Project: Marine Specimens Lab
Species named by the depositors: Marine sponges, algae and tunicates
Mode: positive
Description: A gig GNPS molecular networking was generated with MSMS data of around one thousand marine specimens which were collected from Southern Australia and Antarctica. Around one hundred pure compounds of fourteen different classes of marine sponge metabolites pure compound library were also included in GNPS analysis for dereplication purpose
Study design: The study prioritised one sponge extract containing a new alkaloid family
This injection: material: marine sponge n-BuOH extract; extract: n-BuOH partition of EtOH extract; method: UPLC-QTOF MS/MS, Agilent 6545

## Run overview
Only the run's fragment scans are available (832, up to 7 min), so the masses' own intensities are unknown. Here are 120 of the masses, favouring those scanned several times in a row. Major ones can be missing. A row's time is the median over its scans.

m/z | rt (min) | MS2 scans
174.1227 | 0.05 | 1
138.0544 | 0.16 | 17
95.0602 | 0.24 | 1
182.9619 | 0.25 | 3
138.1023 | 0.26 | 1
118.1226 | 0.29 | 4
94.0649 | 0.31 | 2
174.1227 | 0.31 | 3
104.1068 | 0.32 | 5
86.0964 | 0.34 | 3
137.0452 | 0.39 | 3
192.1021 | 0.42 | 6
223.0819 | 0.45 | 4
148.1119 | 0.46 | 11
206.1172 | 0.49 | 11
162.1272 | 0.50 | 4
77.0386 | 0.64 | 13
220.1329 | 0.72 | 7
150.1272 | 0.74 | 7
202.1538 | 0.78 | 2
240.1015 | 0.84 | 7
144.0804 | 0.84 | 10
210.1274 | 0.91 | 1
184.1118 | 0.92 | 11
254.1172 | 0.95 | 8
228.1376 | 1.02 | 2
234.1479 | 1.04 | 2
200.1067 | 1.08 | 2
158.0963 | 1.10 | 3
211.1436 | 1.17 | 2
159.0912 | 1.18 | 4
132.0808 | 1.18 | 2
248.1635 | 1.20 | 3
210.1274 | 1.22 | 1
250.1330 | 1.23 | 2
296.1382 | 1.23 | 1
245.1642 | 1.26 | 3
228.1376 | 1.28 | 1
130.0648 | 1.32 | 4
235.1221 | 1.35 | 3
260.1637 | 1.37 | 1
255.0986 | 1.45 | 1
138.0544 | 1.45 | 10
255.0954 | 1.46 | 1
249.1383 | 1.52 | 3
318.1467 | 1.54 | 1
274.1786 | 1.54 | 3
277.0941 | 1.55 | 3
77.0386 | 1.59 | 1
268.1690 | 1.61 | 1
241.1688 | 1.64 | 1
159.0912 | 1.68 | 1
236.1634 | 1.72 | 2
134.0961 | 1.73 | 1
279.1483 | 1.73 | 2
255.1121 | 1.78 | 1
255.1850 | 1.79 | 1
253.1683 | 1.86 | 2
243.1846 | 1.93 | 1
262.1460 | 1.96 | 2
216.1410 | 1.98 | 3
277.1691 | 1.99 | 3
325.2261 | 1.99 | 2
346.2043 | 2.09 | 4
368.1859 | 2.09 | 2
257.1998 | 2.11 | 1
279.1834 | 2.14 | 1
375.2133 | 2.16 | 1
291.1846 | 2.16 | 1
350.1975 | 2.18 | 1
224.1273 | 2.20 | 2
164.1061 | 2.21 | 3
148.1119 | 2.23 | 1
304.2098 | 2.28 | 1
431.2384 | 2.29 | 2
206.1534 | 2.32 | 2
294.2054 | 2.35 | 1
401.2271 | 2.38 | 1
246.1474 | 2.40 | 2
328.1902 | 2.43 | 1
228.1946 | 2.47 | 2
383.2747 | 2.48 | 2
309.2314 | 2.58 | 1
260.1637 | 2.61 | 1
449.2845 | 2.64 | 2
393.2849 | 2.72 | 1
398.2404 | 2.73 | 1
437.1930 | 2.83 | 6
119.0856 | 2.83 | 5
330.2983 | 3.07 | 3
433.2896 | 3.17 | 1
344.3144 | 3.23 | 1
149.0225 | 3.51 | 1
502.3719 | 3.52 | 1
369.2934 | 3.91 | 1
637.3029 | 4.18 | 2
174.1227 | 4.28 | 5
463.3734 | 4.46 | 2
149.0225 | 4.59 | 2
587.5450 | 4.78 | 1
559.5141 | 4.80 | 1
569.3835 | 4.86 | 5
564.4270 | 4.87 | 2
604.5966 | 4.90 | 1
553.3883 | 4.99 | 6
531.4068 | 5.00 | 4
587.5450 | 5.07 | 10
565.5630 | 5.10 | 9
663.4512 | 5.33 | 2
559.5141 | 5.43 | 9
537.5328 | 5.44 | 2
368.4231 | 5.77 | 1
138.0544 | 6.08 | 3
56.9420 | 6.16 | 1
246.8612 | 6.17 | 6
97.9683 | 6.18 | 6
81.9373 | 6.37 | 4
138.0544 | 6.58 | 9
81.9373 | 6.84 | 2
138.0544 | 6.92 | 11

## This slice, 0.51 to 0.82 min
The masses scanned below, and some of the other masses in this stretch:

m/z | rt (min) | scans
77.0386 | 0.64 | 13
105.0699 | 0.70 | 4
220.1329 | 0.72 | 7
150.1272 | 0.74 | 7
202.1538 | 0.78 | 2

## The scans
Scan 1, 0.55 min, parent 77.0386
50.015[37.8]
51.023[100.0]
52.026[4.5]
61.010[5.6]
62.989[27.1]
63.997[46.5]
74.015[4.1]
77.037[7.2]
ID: Tentatively Phenol, Oc1ccccc1 (C6H6O, [M+H-H2O]+). This scan alone may not settle the call.
Assigned peaks:
  m/z 77.037 precursor
  m/z 51.023 C4H3+ (loss of C2H2)
Chance of each structure for C6H6O [M+H-H2O]+:
  Phenol, Oc1ccccc1 0.55
  other 0.45

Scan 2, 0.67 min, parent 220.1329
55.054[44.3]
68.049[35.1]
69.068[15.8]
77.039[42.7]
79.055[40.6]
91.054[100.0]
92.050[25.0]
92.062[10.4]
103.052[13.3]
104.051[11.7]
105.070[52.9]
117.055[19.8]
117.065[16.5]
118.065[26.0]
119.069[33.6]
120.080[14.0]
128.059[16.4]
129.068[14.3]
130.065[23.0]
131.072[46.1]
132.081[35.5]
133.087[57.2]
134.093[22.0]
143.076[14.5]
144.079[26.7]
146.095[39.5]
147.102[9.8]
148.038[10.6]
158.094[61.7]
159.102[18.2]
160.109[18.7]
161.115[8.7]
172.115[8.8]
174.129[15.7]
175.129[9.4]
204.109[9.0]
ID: Ion C13H18NO2+, likely [M+H]+ of C13H17NO2; structure open.
Assigned peaks:
  m/z 174.129 C12H16N+ (loss of CH2O2)
  m/z 148.038 C8H6NO2+ (loss of C5H12)
  m/z 146.095 C10H12N+ (loss of C3H6O2)
  m/z 132.081 C9H10N+ (loss of C4H8O2)
  m/z 130.065 C9H8N+ (loss of C4H10O2)
  m/z 120.080 C8H10N+ (loss of C5H8O2)
  m/z 118.065 C8H8N+ (loss of C5H10O2)
  m/z 105.070 C8H9+ (loss of C5H9NO2)
  m/z 104.051 C7H6N+ (loss of C6H12O2)
  m/z 92.050 C6H6N+ (loss of C7H12O2)
  m/z 91.054 C7H7+ (loss of C6H11NO2)
  m/z 79.055 C6H7+ (loss of C7H11NO2)
  m/z 77.039 C6H5+ (loss of C7H13NO2)
  m/z 68.049 C4H6N+ (loss of C9H12O2)
  m/z 55.054 C4H7+ (loss of C9H11NO2)
Chance of each structure for C13H17NO2 [M+H]+:
  alminoprofen, C=C(C)CNc1ccc(C(C)C(=O)O)cc1 0.23
  other 0.77

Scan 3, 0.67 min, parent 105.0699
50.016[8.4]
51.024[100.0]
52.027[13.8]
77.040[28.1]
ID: Composition C8H9+; not identified further.
Assigned peaks:
  m/z 77.040 C6H5+ (loss of C2H4)
  m/z 51.024 C4H3+ (loss of C4H6)

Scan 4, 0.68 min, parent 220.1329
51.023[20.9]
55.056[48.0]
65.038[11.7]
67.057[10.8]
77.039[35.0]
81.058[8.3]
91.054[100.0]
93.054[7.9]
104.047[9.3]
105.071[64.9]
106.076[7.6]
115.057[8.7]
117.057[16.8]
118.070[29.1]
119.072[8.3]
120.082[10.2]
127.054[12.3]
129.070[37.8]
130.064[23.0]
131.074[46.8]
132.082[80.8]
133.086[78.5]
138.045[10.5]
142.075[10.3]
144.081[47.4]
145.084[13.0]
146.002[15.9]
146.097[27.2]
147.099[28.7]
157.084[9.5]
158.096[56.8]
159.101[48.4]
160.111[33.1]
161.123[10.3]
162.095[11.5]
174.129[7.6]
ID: Ion C13H18NO2+, likely [M+H]+ of C13H17NO2; structure open.
Assigned peaks:
  m/z 174.129 C12H16N+ (loss of CH2O2)
  m/z 160.111 C11H14N+ (loss of C2H4O2)
  m/z 158.096 C11H12N+ (loss of C2H6O2)
  m/z 146.097 C10H12N+ (loss of C3H6O2)
  m/z 144.081 C10H10N+ (loss of C3H8O2)
  m/z 130.064 C9H8N+ (loss of C4H10O2)
  m/z 129.070 C10H9+ (loss of C3H9NO2)
  m/z 127.054 C10H7+
  m/z 105.071 C8H9+ (loss of C5H9NO2)
  m/z 91.054 C7H7+ (loss of C6H11NO2)
  m/z 77.039 C6H5+ (loss of C7H13NO2)
  m/z 65.038 C5H5+ (loss of C8H13NO2)
  m/z 55.056 C4H7+ (loss of C9H11NO2)
  m/z 51.023 C4H3+ (loss of C9H15NO2)
Chance of each structure for C13H17NO2 [M+H]+:
  alminoprofen, C=C(C)CNc1ccc(C(C)C(=O)O)cc1 0.23
  other 0.77

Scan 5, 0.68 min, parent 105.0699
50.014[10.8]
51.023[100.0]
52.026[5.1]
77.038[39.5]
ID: Composition C8H9+; not identified further.
Assigned peaks:
  m/z 77.038 C6H5+ (loss of C2H4)
  m/z 51.023 C4H3+ (loss of C4H6)

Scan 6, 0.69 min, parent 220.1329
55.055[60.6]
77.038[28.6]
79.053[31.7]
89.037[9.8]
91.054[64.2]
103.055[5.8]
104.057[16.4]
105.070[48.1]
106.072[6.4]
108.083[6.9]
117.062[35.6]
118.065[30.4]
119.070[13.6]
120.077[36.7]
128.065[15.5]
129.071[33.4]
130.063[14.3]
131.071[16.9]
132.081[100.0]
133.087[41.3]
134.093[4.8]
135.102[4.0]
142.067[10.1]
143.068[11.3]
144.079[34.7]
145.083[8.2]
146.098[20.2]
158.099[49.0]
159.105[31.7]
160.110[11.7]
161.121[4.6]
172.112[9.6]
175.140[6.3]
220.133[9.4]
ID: Ion C13H18NO2+, likely [M+H]+ of C13H17NO2; structure open. This scan alone may not settle the call.
Assigned peaks:
  m/z 220.133 precursor
  m/z 172.112 C12H14N+ (loss of CH4O2)
  m/z 146.098 C10H12N+ (loss of C3H6O2)
  m/z 144.079 C10H10N+ (loss of C3H8O2)
  m/z 132.081 C9H10N+ (loss of C4H8O2)
  m/z 129.071 C10H9+ (loss of C3H9NO2)
  m/z 118.065 C8H8N+ (loss of C5H10O2)
  m/z 105.070 C8H9+ (loss of C5H9NO2)
  m/z 103.055 C8H7+ (loss of C5H11NO2)
  m/z 91.054 C7H7+ (loss of C6H11NO2)
  m/z 89.037 C7H5+ (loss of C6H13NO2)
  m/z 79.053 C6H7+ (loss of C7H11NO2)
  m/z 77.038 C6H5+ (loss of C7H13NO2)
  m/z 55.055 C4H7+ (loss of C9H11NO2)
Chance of each structure for C13H17NO2 [M+H]+:
  alminoprofen, C=C(C)CNc1ccc(C(C)C(=O)O)cc1 0.22
  other 0.78

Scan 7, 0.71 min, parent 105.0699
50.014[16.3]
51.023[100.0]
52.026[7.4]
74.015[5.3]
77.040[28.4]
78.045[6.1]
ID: Composition C8H9+; not identified further.
Assigned peaks:
  m/z 77.040 C6H5+ (loss of C2H4)
  m/z 51.023 C4H3+ (loss of C4H6)

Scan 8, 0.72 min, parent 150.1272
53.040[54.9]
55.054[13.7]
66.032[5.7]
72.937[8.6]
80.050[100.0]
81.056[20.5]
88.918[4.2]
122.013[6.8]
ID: Composition C10H16N+; not identified further. This scan alone may not settle the call.
Assigned peaks:
  m/z 80.050 C5H6N+ (loss of C5H10)
  m/z 55.054 C4H7+ (loss of C6H9N)
Chance of each structure for C10H16N [M]+:
  1-pentylpyridin-1-ium, CCCCC[n+]1ccccc1 0.13
  1-pentan-3-ylpyridin-1-ium, CCC(CC)[n+]1ccccc1 0.04
  1-(2-methylbutyl)pyridin-1-ium, CCC(C)C[n+]1ccccc1 0.04
  other 0.79

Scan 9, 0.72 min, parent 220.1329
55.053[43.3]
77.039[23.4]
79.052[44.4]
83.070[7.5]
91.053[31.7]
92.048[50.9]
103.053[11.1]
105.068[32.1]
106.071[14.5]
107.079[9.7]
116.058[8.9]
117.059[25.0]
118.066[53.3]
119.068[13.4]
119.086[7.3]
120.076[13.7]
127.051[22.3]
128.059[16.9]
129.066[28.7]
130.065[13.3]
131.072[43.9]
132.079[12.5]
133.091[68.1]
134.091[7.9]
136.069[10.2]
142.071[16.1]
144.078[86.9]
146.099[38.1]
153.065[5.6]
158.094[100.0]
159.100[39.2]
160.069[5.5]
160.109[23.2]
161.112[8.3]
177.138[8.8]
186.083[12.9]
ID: Composition C13H18NO2+; not identified further. This scan alone may not settle the call. Much of the strong signal is not assigned to this ion.

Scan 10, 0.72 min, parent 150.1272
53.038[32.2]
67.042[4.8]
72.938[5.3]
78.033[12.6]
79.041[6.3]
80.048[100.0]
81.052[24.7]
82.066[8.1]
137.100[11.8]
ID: Composition C10H16N+; not identified further.
Assigned peaks:
  m/z 82.066 C5H8N+ (loss of C5H8)
  m/z 80.048 C5H6N+ (loss of C5H10)
  m/z 78.033 C5H4N+ (loss of C5H12)
  m/z 53.038 C4H5+ (loss of C6H11N)
Chance of each structure for C10H16N [M]+:
  1-pentylpyridin-1-ium, CCCCC[n+]1ccccc1 0.10
  1-pentan-3-ylpyridin-1-ium, CCC(CC)[n+]1ccccc1 0.04
  1-(2-methylbutyl)pyridin-1-ium, CCC(C)C[n+]1ccccc1 0.03
  other 0.83

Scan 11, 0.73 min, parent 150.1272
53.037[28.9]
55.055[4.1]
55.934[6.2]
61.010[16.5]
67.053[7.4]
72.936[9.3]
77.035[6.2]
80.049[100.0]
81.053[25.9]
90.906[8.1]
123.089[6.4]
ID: Composition C10H16N+; not identified further. This scan alone may not settle the call.
Assigned peaks:
  m/z 80.049 C5H6N+ (loss of C5H10)
  m/z 55.055 C4H7+ (loss of C6H9N)
  m/z 53.037 C4H5+ (loss of C6H11N)
Chance of each structure for C10H16N [M]+:
  1-pentylpyridin-1-ium, CCCCC[n+]1ccccc1 0.13
  1-pentan-3-ylpyridin-1-ium, CCC(CC)[n+]1ccccc1 0.04
  1-(2-methylbutyl)pyridin-1-ium, CCC(C)C[n+]1ccccc1 0.04
  other 0.79

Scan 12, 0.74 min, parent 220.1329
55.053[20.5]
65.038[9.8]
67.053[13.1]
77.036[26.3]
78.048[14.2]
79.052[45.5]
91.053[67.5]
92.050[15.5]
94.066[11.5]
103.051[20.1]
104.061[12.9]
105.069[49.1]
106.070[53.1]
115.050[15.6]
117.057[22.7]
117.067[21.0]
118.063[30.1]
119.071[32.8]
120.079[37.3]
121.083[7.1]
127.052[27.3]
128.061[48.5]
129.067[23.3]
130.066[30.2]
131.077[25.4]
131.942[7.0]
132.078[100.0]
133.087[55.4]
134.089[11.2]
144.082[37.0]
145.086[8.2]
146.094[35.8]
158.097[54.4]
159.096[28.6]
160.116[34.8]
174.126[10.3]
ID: Composition C13H18NO2+; not identified further. This scan alone may not settle the call. Much of the strong signal is not assigned to this ion.

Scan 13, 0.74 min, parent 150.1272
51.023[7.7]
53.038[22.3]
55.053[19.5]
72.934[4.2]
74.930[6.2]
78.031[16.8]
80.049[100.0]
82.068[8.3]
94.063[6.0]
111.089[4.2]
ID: Composition C10H16N+; not identified further. This scan alone may not settle the call.
Assigned peaks:
  m/z 80.049 C5H6N+ (loss of C5H10)
  m/z 55.053 C4H7+ (loss of C6H9N)
  m/z 53.038 C4H5+ (loss of C6H11N)
  m/z 51.023 C4H3+ (loss of C6H13N)
Chance of each structure for C10H16N [M]+:
  1-pentylpyridin-1-ium, CCCCC[n+]1ccccc1 0.13
  1-pentan-3-ylpyridin-1-ium, CCC(CC)[n+]1ccccc1 0.04
  1-(2-methylbutyl)pyridin-1-ium, CCC(C)C[n+]1ccccc1 0.04
  other 0.79

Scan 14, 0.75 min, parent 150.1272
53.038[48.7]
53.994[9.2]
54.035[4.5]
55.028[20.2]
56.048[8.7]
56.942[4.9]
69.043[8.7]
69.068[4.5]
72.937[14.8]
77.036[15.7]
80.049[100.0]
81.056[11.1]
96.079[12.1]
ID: Composition C10H16N+; not identified further.
Assigned peaks:
  m/z 96.079 C6H10N+ (loss of C4H6)
  m/z 80.049 C5H6N+ (loss of C5H10)
  m/z 56.048 C3H6N+ (loss of C7H10)
  m/z 54.035 C3H4N+ (loss of C7H12)
  m/z 53.038 C4H5+ (loss of C6H11N)
Chance of each structure for C10H16N [M]+:
  1-pentylpyridin-1-ium, CCCCC[n+]1ccccc1 0.14
  1-pentan-3-ylpyridin-1-ium, CCC(CC)[n+]1ccccc1 0.05
  1-(2-methylbutyl)pyridin-1-ium, CCC(C)C[n+]1ccccc1 0.04
  other 0.77

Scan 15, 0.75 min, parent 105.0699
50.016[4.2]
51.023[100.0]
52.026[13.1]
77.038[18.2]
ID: Composition C8H9+; not identified further.
Assigned peaks:
  m/z 77.038 C6H5+ (loss of C2H4)
  m/z 51.023 C4H3+ (loss of C4H6)

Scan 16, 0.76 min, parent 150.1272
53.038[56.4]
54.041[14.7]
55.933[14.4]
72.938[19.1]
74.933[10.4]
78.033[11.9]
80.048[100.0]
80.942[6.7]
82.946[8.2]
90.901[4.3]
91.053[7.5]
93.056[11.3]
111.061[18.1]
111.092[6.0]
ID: Composition C10H16N+; not identified further. This scan alone may not settle the call.
Assigned peaks:
  m/z 91.053 C7H7+ (loss of C3H9N)
  m/z 80.048 C5H6N+ (loss of C5H10)
  m/z 78.033 C5H4N+ (loss of C5H12)
  m/z 53.038 C4H5+ (loss of C6H11N)
Chance of each structure for C10H16N [M]+:
  1-pentylpyridin-1-ium, CCCCC[n+]1ccccc1 0.09
  1-pentan-3-ylpyridin-1-ium, CCC(CC)[n+]1ccccc1 0.03
  1-(2-methylbutyl)pyridin-1-ium, CCC(C)C[n+]1ccccc1 0.03
  other 0.85

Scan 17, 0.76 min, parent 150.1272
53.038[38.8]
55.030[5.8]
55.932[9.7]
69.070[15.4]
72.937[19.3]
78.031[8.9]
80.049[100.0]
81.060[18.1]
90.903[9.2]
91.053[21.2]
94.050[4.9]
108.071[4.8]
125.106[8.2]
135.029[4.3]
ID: Composition C10H16N+; not identified further.
Assigned peaks:
  m/z 91.053 C7H7+ (loss of C3H9N)
  m/z 80.049 C5H6N+ (loss of C5H10)
  m/z 69.070 C5H9+ (loss of C5H7N)
  m/z 53.038 C4H5+ (loss of C6H11N)

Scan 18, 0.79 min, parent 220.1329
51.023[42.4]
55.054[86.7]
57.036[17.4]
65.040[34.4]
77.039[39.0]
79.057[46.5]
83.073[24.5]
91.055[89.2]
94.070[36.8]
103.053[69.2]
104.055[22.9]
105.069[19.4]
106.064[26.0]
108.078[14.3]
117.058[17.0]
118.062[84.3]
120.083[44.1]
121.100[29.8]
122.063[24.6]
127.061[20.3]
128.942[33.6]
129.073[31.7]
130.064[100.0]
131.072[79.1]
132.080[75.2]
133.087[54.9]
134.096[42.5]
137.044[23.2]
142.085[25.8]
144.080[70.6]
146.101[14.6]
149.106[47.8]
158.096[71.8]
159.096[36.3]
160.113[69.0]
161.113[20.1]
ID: Ion formula probably C13H18NO2+.
Assigned peaks:
  m/z 158.096 C11H12N+ (loss of C2H6O2)
  m/z 144.080 C10H10N+ (loss of C3H8O2)
  m/z 142.085 C7H12NO2+ (loss of C6H6)
  m/z 134.096 C9H12N+ (loss of C4H6O2)
  m/z 132.080 C9H10N+ (loss of C4H8O2)
  m/z 130.064 C9H8N+ (loss of C4H10O2)
  m/z 121.100 C9H13+ (loss of C4H5NO2)
  m/z 106.064 C7H8N+ (loss of C6H10O2)
  m/z 105.069 C8H9+ (loss of C5H9NO2)
  m/z 103.053 C8H7+ (loss of C5H11NO2)
  m/z 91.055 C7H7+ (loss of C6H11NO2)
  m/z 77.039 C6H5+ (loss of C7H13NO2)
  m/z 55.054 C4H7+ (loss of C9H11NO2)
  m/z 51.023 C4H3+ (loss of C9H15NO2)

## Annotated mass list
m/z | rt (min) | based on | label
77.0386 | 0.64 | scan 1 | tentatively Phenol, C6H6O [M+H-H2O]+
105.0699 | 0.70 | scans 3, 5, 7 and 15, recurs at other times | C8H9+ (perhaps background, or a peak's tail)
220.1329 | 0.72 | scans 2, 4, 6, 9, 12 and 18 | probably C13H17NO2 [M+H]+
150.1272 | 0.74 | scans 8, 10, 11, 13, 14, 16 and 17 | probably C10H16N+
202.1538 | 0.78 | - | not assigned